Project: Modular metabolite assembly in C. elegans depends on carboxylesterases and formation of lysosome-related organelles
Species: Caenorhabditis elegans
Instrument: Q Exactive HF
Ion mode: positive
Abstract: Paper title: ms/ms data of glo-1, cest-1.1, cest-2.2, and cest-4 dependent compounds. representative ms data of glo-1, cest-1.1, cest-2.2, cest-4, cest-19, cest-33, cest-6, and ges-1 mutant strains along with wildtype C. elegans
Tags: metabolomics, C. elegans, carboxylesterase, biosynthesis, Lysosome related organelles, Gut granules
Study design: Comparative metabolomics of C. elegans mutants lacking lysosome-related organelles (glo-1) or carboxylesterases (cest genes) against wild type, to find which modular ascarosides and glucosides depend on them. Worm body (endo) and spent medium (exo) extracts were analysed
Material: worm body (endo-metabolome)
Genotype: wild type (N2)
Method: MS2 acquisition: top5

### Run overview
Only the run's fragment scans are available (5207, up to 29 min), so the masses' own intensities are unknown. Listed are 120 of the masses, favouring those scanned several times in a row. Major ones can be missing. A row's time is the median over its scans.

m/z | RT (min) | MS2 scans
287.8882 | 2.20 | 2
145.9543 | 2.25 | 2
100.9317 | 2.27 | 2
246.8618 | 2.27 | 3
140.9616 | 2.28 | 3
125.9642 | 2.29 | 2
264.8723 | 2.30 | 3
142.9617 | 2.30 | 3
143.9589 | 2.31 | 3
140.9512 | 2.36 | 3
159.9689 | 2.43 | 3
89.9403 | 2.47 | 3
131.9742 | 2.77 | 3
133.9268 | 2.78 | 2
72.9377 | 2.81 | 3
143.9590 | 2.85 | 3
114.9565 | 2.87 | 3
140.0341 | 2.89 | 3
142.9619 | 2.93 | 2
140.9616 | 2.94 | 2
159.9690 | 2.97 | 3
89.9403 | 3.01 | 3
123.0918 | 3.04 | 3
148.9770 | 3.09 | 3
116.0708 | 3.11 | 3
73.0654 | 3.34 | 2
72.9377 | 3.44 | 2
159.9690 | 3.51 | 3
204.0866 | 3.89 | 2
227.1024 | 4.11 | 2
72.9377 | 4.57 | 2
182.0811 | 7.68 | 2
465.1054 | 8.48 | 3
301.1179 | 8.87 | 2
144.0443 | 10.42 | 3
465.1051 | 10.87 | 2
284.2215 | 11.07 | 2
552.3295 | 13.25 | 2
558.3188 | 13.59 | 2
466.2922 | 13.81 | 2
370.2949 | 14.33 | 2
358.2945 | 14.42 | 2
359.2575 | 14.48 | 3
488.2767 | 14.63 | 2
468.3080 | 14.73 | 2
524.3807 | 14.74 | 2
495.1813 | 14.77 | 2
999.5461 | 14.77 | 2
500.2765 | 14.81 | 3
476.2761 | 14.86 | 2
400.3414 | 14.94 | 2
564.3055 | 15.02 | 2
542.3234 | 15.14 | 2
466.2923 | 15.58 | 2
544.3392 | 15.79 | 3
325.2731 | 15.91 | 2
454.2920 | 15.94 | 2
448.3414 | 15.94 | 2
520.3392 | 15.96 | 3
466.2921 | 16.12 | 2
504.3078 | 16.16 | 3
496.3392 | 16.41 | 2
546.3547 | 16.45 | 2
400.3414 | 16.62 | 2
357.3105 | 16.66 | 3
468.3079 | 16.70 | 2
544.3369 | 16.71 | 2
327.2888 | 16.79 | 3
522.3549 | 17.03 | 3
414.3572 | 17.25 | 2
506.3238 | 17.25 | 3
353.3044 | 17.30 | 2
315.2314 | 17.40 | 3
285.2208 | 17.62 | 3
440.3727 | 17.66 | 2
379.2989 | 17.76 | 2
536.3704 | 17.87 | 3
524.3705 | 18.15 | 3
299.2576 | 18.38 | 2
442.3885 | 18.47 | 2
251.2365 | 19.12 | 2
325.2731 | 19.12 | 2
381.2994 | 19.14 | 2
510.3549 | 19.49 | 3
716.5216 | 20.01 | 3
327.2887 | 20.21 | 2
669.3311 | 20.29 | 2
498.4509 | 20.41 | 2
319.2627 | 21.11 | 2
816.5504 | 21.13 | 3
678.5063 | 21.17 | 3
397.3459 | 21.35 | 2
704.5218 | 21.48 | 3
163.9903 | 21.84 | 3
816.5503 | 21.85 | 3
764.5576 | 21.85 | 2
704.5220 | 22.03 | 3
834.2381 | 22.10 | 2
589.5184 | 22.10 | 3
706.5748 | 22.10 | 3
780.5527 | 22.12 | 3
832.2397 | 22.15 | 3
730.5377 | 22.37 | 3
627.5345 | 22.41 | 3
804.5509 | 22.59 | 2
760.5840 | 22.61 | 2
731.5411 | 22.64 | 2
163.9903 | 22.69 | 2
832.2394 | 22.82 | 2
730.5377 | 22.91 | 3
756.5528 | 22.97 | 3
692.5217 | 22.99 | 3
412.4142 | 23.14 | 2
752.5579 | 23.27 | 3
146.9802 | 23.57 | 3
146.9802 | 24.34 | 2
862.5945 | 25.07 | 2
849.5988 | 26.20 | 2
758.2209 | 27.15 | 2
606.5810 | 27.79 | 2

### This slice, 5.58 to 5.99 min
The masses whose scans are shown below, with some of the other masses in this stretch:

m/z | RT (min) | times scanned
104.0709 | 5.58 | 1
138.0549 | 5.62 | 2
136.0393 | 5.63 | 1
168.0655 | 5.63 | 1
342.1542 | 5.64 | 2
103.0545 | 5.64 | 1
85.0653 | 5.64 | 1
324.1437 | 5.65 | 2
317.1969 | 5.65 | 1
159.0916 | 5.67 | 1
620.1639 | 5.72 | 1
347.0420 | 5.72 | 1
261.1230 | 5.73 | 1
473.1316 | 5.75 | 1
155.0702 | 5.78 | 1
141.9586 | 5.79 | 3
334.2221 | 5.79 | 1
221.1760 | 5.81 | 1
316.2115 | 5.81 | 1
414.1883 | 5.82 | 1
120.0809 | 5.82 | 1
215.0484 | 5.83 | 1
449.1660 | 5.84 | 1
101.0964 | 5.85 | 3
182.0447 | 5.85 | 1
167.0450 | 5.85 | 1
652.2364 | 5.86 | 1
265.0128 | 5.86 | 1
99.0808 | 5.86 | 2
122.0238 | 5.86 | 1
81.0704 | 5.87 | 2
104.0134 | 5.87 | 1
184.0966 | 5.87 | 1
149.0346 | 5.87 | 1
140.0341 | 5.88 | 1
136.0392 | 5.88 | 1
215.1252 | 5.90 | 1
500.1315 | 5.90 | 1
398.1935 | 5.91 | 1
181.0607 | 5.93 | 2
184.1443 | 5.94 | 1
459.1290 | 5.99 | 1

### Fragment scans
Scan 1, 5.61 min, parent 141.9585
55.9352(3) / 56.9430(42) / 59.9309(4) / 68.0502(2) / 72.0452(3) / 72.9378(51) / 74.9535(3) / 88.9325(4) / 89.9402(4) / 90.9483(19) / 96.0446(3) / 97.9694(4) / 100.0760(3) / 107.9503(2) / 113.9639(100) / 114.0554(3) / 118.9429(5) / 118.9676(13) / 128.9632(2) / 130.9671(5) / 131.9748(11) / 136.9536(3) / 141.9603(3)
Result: Likely inorganic or metal-containing ion.

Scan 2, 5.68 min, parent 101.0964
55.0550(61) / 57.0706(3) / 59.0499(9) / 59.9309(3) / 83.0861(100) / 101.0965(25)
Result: Likely formula C6H12O ([M+H]+, ion C6H13O+).
Fragment ions: 55.0550 = C4H7+ | 59.0499 = C3H7O+ | 83.0861 = C6H11+ | 101.0965 = C6H13O+ (precursor)

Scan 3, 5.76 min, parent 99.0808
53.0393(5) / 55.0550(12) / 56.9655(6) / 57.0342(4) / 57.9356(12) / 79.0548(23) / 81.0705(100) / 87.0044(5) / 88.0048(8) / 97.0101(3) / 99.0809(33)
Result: Likely formula C6H10O ([M+H]+, ion C6H11O+).
Fragment ions: 53.0393 = C4H5+ | 55.0550 = C4H7+ | 57.0342 = C3H5O+ | 81.0705 = C6H9+ | 99.0809 = C6H11O+ (precursor)
Structure candidates for C6H10O [M+H]+, most likely first: 10% Cyclohexanone, O=C1CCCCC1 | 90% other

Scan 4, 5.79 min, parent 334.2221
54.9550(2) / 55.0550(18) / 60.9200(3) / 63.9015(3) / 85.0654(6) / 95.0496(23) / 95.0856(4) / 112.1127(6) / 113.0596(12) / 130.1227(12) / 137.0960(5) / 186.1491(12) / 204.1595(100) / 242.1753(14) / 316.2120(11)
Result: Likely formula C16H31NO6 ([M+H]+, ion C16H32NO6+).
Fragment ions: 55.0550 = C4H7+ | 85.0654 = C5H9O+ | 95.0496 = C6H7O+ | 95.0856 = C7H11+ | 112.1127 = C7H14N+ | 113.0596 = C6H9O2+ | 130.1227 = C7H16NO+ | 137.0960 = C9H13O+ | 186.1491 = C10H20NO2+ | 204.1595 = C10H22NO3+ | 242.1753 = C13H24NO3+ | 316.2120 = C16H30NO5+

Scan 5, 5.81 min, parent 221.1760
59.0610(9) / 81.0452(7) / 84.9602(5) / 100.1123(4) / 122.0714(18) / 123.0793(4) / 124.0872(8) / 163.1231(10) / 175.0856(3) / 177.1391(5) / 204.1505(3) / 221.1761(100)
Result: Ion C12H21N4+; neutral C12H20N4, RDBE 5; structure open.
Fragment ions: 59.0610 = C2H7N2+ | 81.0452 = C4H5N2+ | 100.1123 = C6H14N+ | 122.0714 = C6H8N3+ | 123.0793 = C6H9N3+• | 124.0872 = C6H10N3+ | 163.1231 = C10H15N2+ | 177.1391 = C11H17N2+ | 204.1505 = C12H18N3+ | 221.1761 = C12H21N4+ (precursor)

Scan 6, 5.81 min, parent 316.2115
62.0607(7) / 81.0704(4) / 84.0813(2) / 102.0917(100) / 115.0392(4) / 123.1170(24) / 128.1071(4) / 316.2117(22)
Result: Likely formula C16H29NO5 ([M+H]+, ion C16H30NO5+). Likely class: Fatty Acyls.
Fragment ions: 62.0607 = C2H8NO+ | 81.0704 = C6H9+ | 102.0917 = C5H12NO+ | 123.1170 = C9H15+ | 128.1071 = C7H14NO+ | 316.2117 = C16H30NO5+ (precursor)
Structure candidates for C16H29NO5 [M+H]+, most likely first: 6% COC(=O)CCC(=O)OCCN1C(C)(C)CC(O)CC1(C)C | 3% CC1(C)CC(OC(=O)CCCC(=O)O)CC(C)(C)N1CCO (in silico) | 3% COC(=O)CCC(=O)OC1CC(C)(C)N(CCO)C(C)(C)C1 (in silico) | 88% other

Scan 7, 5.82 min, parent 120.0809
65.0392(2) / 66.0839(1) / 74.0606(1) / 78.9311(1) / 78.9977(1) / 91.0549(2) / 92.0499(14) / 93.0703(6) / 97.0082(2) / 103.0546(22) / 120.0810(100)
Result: Composition C8H10N+; not identified further.
Fragment ions: 65.0392 = C5H5+ | 91.0549 = C7H7+ | 92.0499 = C6H6N+ | 93.0703 = C7H9+ | 103.0546 = C8H7+ | 120.0810 = C8H10N+ (precursor)

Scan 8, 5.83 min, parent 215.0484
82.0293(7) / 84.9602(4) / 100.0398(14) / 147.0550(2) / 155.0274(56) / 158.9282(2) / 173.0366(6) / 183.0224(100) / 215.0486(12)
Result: Likely formula C8H10N2O3S ([M+H]+, ion C8H11N2O3S+).
Fragment ions: 82.0293 = C4H4NO+ | 100.0398 = C4H6NO2+ | 155.0274 = C6H7N2OS+ | 183.0224 = C7H7N2O2S+ | 215.0486 = C8H11N2O3S+ (precursor)
Structure candidates for C8H10N2O3S [M+H]+, most likely first: 10% methyl 2-(2-methylsulfanyl-6-oxo-1H-pyrimidin-5-yl)acetate, COC(=O)Cc1cnc(SC)[nH]c1=O | 3% methyl 2-(4-methoxypyrimidin-2-yl)sulfanylacetate, COC(=O)CSc1nccc(OC)n1 | 87% other

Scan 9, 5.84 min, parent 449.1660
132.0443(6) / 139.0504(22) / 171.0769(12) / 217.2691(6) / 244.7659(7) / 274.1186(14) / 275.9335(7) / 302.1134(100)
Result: Likely formula C20H24N4O8 ([M+H]+, ion C20H25N4O8+).

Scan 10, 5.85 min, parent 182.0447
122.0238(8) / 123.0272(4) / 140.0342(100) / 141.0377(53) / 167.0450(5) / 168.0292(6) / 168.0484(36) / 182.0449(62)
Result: Likely formula C8H7NO4 ([M+H]+, ion C8H8NO4+).
Fragment ions: 122.0238 = C6H4NO2+ | 140.0342 = C6H6NO3+ | 168.0292 = C7H6NO4+ | 182.0449 = C8H8NO4+ (precursor)
Structure candidates for C8H7NO4 [M+H]+, most likely first: 9% 6-acetyloxypyridine-3-carboxylic acid, CC(=O)Oc1ccc(C(=O)O)cn1 | 6% COC(=O)c1cccc(C(=O)O)n1 | 3% [(3,6-dioxocyclohexa-1,4-dien-1-yl)amino] acetate, CC(=O)ONC1=CC(=O)C=CC1=O | 82% other

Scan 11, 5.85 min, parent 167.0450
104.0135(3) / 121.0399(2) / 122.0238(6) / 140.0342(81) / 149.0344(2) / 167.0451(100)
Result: Composition C7H7N2O3+; not identified further. Likely class: Pyridines and derivatives.
Fragment ions: 122.0238 = C6H4NO2+ | 140.0342 = C6H6NO3+ | 167.0451 = C7H7N2O3+ (precursor)

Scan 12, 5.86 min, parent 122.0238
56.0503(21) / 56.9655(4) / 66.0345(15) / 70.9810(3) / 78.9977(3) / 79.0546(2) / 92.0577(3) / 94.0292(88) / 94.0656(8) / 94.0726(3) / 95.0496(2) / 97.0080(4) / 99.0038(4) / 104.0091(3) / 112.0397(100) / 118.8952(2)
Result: Composition C6H4NO2+; not identified further. Possibly formed in the source.

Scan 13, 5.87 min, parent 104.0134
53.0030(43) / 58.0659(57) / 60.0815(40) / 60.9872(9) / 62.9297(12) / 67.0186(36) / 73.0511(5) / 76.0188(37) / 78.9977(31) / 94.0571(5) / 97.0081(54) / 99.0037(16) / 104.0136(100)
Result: Losses from the precursor: CO to 76.0188. Low-mass fragments fit 67.0186 C4H3O+.

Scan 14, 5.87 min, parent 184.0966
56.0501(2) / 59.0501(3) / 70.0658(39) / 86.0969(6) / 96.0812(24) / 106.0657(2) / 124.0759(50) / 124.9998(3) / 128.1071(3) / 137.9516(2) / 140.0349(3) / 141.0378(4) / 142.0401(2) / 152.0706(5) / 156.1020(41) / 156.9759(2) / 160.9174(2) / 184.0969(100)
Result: Composition C9H14NO3+; not identified further.
Fragment ions: 56.0501 = C3H6N+ | 59.0501 = C3H7O+ | 70.0658 = C4H8N+ | 86.0969 = C5H12N+ | 96.0812 = C6H10N+ | 124.0759 = C7H10NO+ | 128.1071 = C7H14NO+ | 140.0349 = C6H6NO3+ | 152.0706 = C8H10NO2+ | 156.1020 = C8H14NO2+ | 184.0969 = C9H14NO3+ (precursor)
Structure candidates for C9H15NO4 [M+H-H2O]+, most likely first: 22% 1-(2-methoxypropanoyl)pyrrolidine-2-carboxylic acid, COC(C)C(=O)N1CCCC1C(=O)O | 78% other

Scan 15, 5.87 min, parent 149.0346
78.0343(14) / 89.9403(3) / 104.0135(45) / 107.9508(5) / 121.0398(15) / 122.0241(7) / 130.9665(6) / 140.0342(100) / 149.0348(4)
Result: Composition C7H5N2O2+; not identified further. This ion alone may not settle the call. Some main peaks are unassigned, so the spectrum may be mixed.

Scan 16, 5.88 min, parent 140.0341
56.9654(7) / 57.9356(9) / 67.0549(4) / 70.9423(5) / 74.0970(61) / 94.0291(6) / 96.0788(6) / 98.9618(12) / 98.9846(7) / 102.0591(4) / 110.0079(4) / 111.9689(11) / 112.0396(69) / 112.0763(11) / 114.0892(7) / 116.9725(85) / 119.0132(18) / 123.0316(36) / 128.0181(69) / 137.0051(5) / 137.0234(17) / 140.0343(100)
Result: Likely formula C6H5NO3 ([M+H]+, ion C6H6NO3+).

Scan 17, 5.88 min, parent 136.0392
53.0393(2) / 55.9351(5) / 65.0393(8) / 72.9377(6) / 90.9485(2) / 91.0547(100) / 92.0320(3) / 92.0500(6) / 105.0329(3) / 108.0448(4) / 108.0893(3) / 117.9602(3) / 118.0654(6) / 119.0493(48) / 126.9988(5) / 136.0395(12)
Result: Best ion formula, uncertain: C7H6NO2+.

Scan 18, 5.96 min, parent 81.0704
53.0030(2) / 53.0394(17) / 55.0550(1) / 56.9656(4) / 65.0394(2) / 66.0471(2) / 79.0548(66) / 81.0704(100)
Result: Losses from the precursor: C2H4 to 53.0394. Low-mass fragments fit 79.0548 C6H7+.

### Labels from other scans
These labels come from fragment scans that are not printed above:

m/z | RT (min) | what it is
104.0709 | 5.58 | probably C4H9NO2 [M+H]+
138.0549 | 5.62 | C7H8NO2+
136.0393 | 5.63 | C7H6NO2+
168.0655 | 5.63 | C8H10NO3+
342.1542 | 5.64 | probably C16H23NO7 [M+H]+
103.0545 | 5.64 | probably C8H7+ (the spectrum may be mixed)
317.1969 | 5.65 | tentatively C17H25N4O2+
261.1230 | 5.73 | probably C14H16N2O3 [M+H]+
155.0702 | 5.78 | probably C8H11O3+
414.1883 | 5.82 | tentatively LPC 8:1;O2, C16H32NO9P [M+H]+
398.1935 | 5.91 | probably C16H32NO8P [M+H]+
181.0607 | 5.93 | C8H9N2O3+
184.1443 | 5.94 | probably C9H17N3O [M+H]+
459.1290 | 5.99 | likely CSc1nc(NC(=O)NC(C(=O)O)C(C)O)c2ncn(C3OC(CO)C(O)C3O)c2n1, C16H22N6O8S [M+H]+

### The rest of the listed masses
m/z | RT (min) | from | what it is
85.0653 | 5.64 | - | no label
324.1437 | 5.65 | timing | probably [M+H-H2O]+ of the molecule that gives 342.1542 (C16H23NO7)
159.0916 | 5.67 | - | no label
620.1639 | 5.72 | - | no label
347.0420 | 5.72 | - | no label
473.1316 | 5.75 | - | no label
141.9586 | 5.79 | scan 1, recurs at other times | probably an inorganic or metal-containing ion (perhaps background, or a peak's tail)
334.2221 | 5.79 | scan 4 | probably C16H31NO6 [M+H]+
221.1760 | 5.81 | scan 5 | C12H21N4+
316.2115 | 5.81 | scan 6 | probably C16H29NO5 [M+H]+
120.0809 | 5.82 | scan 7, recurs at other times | C8H10N+ (perhaps background, or a peak's tail)
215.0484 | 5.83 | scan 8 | probably C8H10N2O3S [M+H]+
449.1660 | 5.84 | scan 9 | probably C20H24N4O8 [M+H]+
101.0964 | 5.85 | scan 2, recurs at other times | probably C6H12O [M+H]+ (perhaps background, or a peak's tail)
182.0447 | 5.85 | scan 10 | probably C8H7NO4 [M+H]+
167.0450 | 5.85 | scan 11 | C7H7N2O3+
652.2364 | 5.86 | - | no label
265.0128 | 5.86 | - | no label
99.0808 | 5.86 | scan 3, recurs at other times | probably C6H10O [M+H]+ (perhaps background, or a peak's tail)
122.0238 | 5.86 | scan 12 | probably C6H4NO2+
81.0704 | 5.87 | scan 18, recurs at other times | no label (perhaps background, or a peak's tail)
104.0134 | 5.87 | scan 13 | no label
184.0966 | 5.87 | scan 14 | C9H14NO3+
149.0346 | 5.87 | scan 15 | probably C7H5N2O2+ (the spectrum may be mixed)
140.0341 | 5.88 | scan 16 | probably C6H5NO3 [M+H]+
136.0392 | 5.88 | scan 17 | tentatively C7H6NO2+
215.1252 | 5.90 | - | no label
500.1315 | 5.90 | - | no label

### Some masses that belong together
- At 5.64 min, 2 masses probably come from one molecule, C16H23NO7: 342.1542 [M+H]+ and 324.1437 [M+H-H2O]+.